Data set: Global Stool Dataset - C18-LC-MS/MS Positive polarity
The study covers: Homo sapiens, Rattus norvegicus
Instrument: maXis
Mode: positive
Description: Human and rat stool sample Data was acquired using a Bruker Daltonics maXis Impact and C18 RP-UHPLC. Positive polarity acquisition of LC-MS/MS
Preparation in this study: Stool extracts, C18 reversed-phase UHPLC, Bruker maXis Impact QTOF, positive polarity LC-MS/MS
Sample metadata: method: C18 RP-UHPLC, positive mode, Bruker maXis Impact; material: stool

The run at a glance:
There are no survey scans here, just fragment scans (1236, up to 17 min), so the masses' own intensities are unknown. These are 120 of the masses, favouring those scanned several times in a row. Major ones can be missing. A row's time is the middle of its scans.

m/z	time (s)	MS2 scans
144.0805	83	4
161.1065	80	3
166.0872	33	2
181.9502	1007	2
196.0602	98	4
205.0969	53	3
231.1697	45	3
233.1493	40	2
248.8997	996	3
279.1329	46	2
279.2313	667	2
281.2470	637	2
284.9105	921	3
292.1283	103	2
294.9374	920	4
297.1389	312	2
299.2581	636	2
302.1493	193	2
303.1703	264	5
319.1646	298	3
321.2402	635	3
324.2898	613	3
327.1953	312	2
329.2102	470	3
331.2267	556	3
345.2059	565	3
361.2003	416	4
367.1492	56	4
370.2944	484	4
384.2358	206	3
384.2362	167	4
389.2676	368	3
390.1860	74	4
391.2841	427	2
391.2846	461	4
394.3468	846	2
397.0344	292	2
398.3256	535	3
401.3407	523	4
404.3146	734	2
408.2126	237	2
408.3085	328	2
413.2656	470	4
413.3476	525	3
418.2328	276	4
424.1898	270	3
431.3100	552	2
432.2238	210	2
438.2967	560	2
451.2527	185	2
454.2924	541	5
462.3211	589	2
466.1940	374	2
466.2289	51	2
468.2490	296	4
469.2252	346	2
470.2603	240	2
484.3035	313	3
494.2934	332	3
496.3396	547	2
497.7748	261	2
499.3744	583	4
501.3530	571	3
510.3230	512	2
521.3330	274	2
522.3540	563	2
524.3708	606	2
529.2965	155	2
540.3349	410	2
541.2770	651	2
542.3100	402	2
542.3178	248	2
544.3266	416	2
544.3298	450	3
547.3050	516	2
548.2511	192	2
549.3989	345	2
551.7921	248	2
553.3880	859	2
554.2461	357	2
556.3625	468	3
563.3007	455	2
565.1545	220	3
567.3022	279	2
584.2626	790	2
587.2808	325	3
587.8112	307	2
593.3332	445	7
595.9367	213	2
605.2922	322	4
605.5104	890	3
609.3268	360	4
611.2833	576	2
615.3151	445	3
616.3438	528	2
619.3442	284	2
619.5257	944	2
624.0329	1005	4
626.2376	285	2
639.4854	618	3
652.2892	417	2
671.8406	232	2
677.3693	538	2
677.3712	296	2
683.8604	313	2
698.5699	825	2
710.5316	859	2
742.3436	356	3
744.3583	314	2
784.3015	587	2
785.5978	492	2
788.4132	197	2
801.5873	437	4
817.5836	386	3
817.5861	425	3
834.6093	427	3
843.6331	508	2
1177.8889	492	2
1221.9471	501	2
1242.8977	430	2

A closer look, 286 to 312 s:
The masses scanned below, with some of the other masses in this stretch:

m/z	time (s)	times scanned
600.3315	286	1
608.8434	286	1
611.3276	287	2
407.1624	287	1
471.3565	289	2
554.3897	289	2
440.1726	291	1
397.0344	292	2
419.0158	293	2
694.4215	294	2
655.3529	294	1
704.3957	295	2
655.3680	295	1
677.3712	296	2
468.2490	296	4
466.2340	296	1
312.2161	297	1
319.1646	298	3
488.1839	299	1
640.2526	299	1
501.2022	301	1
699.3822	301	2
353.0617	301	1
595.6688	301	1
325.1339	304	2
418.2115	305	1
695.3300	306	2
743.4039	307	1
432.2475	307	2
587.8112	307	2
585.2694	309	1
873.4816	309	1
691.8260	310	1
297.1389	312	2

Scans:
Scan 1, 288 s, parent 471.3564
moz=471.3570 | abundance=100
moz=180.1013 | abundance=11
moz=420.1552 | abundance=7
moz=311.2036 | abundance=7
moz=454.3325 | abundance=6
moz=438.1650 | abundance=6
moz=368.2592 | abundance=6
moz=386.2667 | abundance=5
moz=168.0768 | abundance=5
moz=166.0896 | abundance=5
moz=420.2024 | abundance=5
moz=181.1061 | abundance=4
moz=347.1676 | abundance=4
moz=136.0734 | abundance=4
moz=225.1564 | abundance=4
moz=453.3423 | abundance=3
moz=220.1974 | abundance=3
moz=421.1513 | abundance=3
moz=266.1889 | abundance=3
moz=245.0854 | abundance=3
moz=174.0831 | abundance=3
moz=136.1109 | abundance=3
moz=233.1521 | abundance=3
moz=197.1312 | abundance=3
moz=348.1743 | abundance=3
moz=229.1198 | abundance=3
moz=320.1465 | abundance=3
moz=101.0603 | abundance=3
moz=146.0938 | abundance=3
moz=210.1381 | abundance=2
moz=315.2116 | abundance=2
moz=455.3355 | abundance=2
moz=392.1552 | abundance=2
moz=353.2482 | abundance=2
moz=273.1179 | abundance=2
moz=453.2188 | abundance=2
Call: Low-mass fragments fit 136.1109 C9H14N+, 101.0603 C5H9O2+. No confident formula. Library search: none.

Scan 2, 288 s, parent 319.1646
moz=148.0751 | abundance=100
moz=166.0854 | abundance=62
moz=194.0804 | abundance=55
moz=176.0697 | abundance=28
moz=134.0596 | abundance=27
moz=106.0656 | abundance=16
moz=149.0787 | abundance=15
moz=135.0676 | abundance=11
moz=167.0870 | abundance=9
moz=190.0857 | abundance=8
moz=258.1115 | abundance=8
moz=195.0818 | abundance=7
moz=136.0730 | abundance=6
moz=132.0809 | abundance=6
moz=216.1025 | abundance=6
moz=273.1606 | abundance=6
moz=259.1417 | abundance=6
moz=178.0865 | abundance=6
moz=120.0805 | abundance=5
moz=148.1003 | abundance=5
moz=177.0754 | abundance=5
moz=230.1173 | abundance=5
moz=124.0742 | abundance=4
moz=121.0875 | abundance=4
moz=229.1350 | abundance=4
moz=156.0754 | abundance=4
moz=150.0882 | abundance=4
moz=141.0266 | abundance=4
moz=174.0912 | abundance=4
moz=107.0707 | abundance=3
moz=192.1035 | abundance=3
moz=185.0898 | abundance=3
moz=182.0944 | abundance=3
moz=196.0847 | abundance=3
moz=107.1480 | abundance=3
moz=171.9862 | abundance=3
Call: Ion C17H23N2O4+, likely [M+H]+ of C17H22N2O4; structure open.
Peak formulas, by exact mass: 106.0656 C7H8N+ | 120.0805 C8H10N+ | 132.0809 C9H10N+ | 134.0596 C8H8NO+ | 135.0676 C8H9NO+• | 148.0751 C9H10NO+ | 166.0854 C9H12NO2+ | 176.0697 C10H10NO2+ | 178.0865 C10H12NO2+ | 190.0857 C11H12NO2+ | 194.0804 C10H12NO3+ | 216.1025 C13H14NO2+ | 230.1173 C14H16NO2+ | 258.1115 C15H16NO3+ | 259.1417 C15H19N2O2+

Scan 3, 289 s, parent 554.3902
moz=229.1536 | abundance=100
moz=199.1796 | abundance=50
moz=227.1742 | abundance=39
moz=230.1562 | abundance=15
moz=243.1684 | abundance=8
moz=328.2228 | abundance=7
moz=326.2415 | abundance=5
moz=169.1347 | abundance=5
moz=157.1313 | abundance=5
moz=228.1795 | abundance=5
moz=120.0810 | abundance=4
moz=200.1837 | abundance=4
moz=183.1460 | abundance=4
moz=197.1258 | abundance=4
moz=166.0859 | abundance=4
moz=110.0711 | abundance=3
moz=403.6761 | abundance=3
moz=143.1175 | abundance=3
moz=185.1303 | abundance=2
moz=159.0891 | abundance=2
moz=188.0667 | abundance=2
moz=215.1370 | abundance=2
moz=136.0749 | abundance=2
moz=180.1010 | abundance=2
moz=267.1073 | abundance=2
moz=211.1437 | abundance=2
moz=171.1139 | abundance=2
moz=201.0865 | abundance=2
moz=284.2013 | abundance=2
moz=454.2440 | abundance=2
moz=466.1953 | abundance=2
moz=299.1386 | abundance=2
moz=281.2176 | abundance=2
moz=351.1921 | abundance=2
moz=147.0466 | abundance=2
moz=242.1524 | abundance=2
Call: Ion C28H52N5O6+, likely [M+H]+ of C28H51N5O6; structure open. Likely class: Polypeptides.
Peak formulas, by exact mass: 120.0810 C8H10N+ | 199.1796 C11H23N2O+ | 227.1742 C12H23N2O2+ | 229.1536 C11H21N2O3+ | 326.2415 C17H32N3O3+ | 328.2228 C16H30N3O4+

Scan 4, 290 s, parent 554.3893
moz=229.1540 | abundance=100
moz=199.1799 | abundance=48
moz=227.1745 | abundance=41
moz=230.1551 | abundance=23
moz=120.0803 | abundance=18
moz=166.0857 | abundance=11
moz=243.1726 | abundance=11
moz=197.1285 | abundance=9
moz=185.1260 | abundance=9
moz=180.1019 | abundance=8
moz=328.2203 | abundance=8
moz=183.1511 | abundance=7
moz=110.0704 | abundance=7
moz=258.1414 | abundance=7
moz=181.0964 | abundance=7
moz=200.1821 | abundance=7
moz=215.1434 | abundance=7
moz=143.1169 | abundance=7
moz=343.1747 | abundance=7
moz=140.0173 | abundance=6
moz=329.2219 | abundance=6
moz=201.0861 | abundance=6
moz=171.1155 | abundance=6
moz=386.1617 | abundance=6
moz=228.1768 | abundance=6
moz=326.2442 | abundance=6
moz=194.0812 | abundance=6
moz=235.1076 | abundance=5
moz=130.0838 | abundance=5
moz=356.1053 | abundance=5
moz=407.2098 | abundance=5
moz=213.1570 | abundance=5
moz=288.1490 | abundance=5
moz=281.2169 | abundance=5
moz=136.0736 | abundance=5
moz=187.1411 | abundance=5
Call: Ion C28H52N5O6+, likely [M+H]+ of C28H51N5O6; structure open. A better scan would help confirm this.
Peak formulas, by exact mass: 110.0704 C5H8N3+ | 120.0803 C8H10N+ | 143.1169 C7H15N2O+ | 166.0857 C9H12NO2+ | 171.1155 C13H15+ | 180.1019 C10H14NO2+ | 181.0964 C9H13N2O2+ | 194.0812 C10H12NO3+ | 197.1285 C10H17N2O2+ | 199.1799 C11H23N2O+ | 201.0861 C8H13N2O4+ | 215.1434 C15H19O+ | 227.1745 C12H23N2O2+ | 229.1540 C11H21N2O3+ | 235.1076 C12H15N2O3+ | 243.1726 C17H23O+ | 258.1414 C6H20N5O6+ | 281.2169 C11H29N4O4+ | 288.1490 C19H18N3+ | 328.2203 C16H30N3O4+

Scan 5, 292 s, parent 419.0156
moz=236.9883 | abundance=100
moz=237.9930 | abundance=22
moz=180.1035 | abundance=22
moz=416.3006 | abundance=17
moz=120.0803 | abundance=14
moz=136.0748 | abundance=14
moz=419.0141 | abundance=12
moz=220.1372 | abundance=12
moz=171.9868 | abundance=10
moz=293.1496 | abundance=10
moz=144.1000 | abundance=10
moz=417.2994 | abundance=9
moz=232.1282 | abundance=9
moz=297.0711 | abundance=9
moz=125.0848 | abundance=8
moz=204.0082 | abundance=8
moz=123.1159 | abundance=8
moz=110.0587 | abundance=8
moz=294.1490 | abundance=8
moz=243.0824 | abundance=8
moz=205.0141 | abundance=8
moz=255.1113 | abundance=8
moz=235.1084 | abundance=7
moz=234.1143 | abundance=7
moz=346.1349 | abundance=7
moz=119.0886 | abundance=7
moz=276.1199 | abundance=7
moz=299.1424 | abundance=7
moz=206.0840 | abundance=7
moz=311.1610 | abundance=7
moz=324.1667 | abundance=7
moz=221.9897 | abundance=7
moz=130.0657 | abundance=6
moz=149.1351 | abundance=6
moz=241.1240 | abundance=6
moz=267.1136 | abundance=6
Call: Low-mass fragments fit 130.0657 C9H8N+, 123.1159 C9H15+, 120.0803 C8H10N+. No confident formula. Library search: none.

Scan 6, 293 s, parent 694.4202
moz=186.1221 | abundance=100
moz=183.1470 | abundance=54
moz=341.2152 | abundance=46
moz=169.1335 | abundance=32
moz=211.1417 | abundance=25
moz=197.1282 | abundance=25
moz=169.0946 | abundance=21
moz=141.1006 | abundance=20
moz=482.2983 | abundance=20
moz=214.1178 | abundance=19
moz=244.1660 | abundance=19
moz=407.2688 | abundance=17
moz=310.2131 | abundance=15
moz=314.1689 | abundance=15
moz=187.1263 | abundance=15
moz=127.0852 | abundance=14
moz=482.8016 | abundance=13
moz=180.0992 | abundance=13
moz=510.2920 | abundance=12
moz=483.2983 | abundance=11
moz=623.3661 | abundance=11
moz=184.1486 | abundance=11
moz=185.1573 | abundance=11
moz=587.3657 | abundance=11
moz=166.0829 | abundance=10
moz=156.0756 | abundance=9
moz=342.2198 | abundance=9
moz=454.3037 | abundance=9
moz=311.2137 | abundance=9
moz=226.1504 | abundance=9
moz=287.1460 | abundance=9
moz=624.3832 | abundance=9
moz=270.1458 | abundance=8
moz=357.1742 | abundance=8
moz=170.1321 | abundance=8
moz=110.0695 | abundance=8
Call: Low-mass fragments fit 169.1335 C9H17N2O+, 156.0756 C6H10N3O2+. No confident formula. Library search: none.

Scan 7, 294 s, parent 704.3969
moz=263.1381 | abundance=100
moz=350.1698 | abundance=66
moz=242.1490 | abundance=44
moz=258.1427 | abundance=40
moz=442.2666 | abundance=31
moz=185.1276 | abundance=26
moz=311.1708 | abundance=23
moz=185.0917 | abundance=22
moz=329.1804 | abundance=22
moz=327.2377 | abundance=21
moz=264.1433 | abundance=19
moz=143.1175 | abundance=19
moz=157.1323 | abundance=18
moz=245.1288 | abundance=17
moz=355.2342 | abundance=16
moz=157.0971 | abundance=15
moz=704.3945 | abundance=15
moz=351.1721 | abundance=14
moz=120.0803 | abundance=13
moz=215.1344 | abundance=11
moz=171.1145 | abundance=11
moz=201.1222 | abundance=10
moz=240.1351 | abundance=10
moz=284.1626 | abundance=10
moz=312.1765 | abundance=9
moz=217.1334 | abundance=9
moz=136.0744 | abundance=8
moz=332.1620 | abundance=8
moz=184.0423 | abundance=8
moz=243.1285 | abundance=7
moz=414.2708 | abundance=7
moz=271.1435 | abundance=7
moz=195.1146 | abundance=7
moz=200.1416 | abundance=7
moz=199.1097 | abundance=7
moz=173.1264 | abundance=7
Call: Ion C34H54N7O9+, likely [M+H]+ of C34H53N7O9; structure open. Likely class: Polypeptides.
Peak formulas, by exact mass: 120.0803 C8H10N+ | 136.0744 C8H10NO+ | 143.1175 C7H15N2O+ | 157.0971 C7H13N2O2+ | 157.1323 C8H17N2O+ | 185.0917 C8H13N2O3+ | 185.1276 C9H17N2O2+ | 200.1416 C14H18N+ | 201.1222 C9H17N2O3+ | 217.1334 C13H17N2O+ | 242.1490 C11H20N3O3+ | 243.1285 C6H19N4O6+ | 245.1288 C14H17N2O2+ | 263.1381 C14H19N2O3+ | 271.1435 C16H19N2O2+ | 327.2377 C16H31N4O3+ | 704.3945 precursor

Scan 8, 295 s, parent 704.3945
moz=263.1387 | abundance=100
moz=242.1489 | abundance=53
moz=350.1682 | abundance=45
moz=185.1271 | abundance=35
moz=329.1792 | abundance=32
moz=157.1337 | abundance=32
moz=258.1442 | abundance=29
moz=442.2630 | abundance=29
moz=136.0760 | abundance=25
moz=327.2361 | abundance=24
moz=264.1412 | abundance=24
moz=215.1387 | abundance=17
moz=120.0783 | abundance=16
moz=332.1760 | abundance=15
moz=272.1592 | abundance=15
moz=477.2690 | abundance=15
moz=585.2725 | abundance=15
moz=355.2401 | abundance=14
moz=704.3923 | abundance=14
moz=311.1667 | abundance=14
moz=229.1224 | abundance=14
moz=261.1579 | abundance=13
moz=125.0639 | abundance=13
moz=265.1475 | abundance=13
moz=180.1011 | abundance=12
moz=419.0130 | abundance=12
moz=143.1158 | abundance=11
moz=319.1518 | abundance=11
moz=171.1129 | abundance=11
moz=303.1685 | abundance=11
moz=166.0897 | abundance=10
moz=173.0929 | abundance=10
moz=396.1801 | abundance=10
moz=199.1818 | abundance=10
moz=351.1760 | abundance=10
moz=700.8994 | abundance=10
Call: Ion C34H54N7O9+, likely [M+H]+ of C34H53N7O9; structure open. Likely class: Polypeptides. A better scan would help confirm this.
Peak formulas, by exact mass: 136.0760 C8H10NO+ | 157.1337 C8H17N2O+ | 171.1129 C8H15N2O2+ | 180.1011 C10H14NO2+ | 185.1271 C9H17N2O2+ | 215.1387 C10H19N2O3+ | 229.1224 C15H17O2+ | 242.1489 C11H20N3O3+ | 261.1579 C15H21N2O2+ | 263.1387 C14H19N2O3+ | 272.1592 C12H22N3O4+ | 303.1685 C17H23N2O3+ | 311.1667 C9H23N6O6+ | 355.2401 C27H31+ | 477.2690 C24H37N4O6+ | 704.3923 precursor

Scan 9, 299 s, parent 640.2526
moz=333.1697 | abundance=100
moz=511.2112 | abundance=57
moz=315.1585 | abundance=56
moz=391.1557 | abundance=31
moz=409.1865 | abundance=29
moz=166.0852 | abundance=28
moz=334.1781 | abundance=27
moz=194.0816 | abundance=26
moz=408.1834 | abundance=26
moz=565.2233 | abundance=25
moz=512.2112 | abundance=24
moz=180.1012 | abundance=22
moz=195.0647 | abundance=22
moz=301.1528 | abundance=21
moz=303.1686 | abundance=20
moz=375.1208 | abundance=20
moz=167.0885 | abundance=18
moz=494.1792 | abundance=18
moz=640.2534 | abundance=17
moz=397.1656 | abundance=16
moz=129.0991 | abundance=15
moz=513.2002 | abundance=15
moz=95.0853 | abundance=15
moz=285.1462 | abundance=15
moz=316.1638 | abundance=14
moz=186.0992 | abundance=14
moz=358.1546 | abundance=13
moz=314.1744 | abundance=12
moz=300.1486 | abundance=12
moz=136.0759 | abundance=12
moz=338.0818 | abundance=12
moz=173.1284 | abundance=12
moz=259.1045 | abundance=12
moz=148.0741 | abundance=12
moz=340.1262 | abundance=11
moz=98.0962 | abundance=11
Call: Neutral losses: C5H7NO3 to 511.2112. Low-mass fragments fit 136.0759 C8H10NO+, 98.0962 C6H12N+, 95.0853 C7H11+. No confident formula. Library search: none.

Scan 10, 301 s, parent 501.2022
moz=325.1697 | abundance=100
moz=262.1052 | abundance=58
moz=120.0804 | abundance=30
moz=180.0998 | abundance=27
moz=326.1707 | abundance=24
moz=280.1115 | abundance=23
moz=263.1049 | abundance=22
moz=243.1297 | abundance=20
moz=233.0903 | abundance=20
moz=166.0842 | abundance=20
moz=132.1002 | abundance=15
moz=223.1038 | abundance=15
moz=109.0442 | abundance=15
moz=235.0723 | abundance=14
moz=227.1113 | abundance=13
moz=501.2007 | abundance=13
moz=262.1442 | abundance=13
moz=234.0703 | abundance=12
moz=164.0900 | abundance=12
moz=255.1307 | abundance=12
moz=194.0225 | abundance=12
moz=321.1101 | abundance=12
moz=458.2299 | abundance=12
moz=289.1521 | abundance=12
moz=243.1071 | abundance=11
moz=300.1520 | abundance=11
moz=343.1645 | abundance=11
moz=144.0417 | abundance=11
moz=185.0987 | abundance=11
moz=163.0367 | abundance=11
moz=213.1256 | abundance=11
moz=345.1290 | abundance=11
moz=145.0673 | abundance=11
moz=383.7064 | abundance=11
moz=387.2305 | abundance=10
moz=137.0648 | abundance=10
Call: Neutral losses: C6H8O6 to 325.1697. Low-mass fragments fit 120.0804 C8H10N+. Commonly read as 120.0804 (phenylalanine immonium), though other structures fit. No confident formula. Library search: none.

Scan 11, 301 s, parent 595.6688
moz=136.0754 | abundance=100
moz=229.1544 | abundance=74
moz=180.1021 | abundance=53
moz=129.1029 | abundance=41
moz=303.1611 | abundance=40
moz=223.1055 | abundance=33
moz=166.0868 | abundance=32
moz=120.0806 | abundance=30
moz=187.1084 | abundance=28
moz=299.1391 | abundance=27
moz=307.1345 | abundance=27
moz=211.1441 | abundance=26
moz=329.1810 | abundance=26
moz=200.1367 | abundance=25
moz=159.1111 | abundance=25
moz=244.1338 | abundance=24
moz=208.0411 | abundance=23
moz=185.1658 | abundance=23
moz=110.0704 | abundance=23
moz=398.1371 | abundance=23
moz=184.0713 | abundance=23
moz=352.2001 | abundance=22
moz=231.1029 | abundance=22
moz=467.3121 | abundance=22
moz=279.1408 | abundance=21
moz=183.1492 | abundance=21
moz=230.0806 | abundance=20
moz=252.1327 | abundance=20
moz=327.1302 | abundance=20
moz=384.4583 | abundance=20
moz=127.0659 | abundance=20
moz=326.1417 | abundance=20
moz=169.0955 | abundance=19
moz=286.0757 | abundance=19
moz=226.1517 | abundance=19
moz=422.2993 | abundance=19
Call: Low-mass fragments fit 120.0806 C8H10N+, 110.0704 C5H8N3+. Commonly read as 120.0806 (phenylalanine immonium), 110.0704 (histidine immonium), though other structures fit. No confident formula. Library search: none.

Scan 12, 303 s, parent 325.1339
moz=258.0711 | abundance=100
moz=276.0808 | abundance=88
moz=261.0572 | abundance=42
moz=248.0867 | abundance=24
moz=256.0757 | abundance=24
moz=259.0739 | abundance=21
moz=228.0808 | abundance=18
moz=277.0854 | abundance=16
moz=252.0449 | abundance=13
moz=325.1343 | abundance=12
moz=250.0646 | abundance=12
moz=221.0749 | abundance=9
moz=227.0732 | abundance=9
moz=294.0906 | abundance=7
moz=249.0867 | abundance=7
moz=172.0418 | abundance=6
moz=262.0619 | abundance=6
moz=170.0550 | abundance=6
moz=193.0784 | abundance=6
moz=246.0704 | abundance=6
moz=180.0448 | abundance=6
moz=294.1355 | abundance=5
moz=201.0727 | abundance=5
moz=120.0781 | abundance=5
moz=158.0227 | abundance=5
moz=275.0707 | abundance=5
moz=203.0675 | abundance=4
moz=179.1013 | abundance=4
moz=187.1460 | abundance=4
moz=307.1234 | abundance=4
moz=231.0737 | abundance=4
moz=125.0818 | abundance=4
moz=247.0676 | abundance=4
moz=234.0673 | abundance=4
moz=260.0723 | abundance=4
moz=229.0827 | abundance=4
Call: [M+H]+ of C19H17FN2O2; best candidate, uncertain: CNCCCC1(c2ccc(F)cc2)OC(=O)c2cc(C#N)ccc21.
Chance of each structure for C19H17FN2O2 [M+H]+: 54% CNCCCC1(c2ccc(F)cc2)OC(=O)c2cc(C#N)ccc21 | 46% not listed
Peak formulas, by exact mass: 221.0749 C16H10F+ | 246.0704 C17H9FN+ | 248.0867 C17H11FN+ | 250.0646 C16H9FNO+ | 252.0449 C15H7FNO2+ | 256.0757 C15H11FNO2+ | 258.0711 C18H9FN+ | 261.0572 C17H8FNO+• | 276.0808 C18H11FNO+ | 294.0906 C18H13FNO2+ | 307.1234 C19H16FN2O+ | 325.1343 precursor

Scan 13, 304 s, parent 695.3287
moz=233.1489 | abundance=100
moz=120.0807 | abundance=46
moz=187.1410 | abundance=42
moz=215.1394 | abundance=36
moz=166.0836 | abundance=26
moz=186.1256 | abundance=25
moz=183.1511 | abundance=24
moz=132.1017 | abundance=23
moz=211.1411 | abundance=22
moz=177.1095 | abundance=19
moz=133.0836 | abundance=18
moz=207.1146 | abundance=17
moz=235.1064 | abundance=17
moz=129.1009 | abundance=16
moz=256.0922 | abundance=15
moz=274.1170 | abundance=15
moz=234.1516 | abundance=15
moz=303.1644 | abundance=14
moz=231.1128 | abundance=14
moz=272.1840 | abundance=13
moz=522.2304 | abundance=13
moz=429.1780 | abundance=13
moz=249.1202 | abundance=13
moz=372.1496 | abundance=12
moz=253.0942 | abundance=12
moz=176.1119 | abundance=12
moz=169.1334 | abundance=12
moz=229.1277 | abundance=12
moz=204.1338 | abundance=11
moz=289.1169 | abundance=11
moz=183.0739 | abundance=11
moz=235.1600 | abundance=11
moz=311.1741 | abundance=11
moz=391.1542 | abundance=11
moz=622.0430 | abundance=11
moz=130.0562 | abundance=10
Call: Low-mass fragments fit 169.1334 C9H17N2O+, 120.0807 C8H10N+. Commonly read as 120.0807 (phenylalanine immonium), though other structures fit. No confident formula. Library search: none.

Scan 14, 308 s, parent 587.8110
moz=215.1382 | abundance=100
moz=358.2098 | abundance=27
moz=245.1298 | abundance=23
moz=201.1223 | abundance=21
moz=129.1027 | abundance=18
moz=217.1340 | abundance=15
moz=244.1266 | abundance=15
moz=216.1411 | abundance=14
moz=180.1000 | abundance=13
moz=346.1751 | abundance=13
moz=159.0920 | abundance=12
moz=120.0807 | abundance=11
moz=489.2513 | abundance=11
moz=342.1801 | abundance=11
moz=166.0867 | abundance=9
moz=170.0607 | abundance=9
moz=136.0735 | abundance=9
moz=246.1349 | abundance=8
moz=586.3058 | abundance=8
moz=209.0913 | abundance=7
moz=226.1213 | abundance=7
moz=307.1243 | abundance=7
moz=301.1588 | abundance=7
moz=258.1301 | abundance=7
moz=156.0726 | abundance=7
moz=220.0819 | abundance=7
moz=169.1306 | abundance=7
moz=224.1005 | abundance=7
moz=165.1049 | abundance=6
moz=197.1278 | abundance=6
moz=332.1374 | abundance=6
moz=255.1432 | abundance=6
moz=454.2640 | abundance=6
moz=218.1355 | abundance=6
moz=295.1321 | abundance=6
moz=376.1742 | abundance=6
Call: Low-mass fragments fit 166.0867 C9H12NO2+, 129.1027 C6H13N2O+, 120.0807 C8H10N+. No confident formula. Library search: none.

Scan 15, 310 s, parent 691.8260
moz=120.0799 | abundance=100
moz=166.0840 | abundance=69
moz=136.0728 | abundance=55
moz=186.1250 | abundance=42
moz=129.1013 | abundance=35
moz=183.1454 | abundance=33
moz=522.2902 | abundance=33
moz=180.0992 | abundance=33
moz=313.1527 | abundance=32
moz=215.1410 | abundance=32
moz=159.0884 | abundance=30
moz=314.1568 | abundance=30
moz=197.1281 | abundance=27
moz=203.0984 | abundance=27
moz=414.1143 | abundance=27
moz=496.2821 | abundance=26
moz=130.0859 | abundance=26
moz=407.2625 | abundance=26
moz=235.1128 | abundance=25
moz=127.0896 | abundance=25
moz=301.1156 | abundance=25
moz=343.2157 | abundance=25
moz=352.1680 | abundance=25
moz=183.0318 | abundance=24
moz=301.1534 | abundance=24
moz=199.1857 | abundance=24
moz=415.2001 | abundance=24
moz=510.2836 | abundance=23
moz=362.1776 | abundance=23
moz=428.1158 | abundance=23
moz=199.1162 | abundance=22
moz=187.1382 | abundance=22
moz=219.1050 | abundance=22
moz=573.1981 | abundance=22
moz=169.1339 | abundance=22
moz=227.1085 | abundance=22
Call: Low-mass fragments fit 169.1339 C9H17N2O+, 120.0799 C8H10N+. Commonly read as 120.0799 (phenylalanine immonium), though other structures fit. No confident formula. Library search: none.

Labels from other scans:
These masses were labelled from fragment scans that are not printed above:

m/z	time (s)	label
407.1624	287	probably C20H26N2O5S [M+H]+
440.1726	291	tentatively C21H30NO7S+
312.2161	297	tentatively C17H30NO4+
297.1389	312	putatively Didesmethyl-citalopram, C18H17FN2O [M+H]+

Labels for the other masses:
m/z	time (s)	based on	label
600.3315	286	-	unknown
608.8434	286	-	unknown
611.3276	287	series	probably a PEG-type polymer or detergent, in a series with steps of C2H4O
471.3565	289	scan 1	unknown
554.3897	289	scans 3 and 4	probably C28H51N5O6 [M+H]+
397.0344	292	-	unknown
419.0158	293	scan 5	unknown
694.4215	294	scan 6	unknown
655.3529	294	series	probably a PEG-type polymer or detergent, in a series with steps of C2H4O
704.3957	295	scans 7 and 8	probably C34H53N7O9 [M+H]+
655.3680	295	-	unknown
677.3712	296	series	probably a PEG-type polymer or detergent, in a series with steps of C2H4O
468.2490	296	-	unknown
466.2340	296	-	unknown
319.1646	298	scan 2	probably C17H22N2O4 [M+H]+
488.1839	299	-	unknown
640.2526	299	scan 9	unknown
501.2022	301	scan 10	unknown
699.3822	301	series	probably a PEG-type polymer or detergent, in a series with steps of C2H4O
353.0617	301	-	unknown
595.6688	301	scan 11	unknown
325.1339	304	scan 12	tentatively CNCCCC1(c2ccc(F)cc2)OC(=O)c2cc(C#N)ccc21, C19H17FN2O2 [M+H]+
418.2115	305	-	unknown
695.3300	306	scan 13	unknown
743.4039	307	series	probably a PEG-type polymer or detergent, in a series with steps of C2H4O
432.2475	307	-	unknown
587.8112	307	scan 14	unknown
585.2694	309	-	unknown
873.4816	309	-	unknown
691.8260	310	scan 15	unknown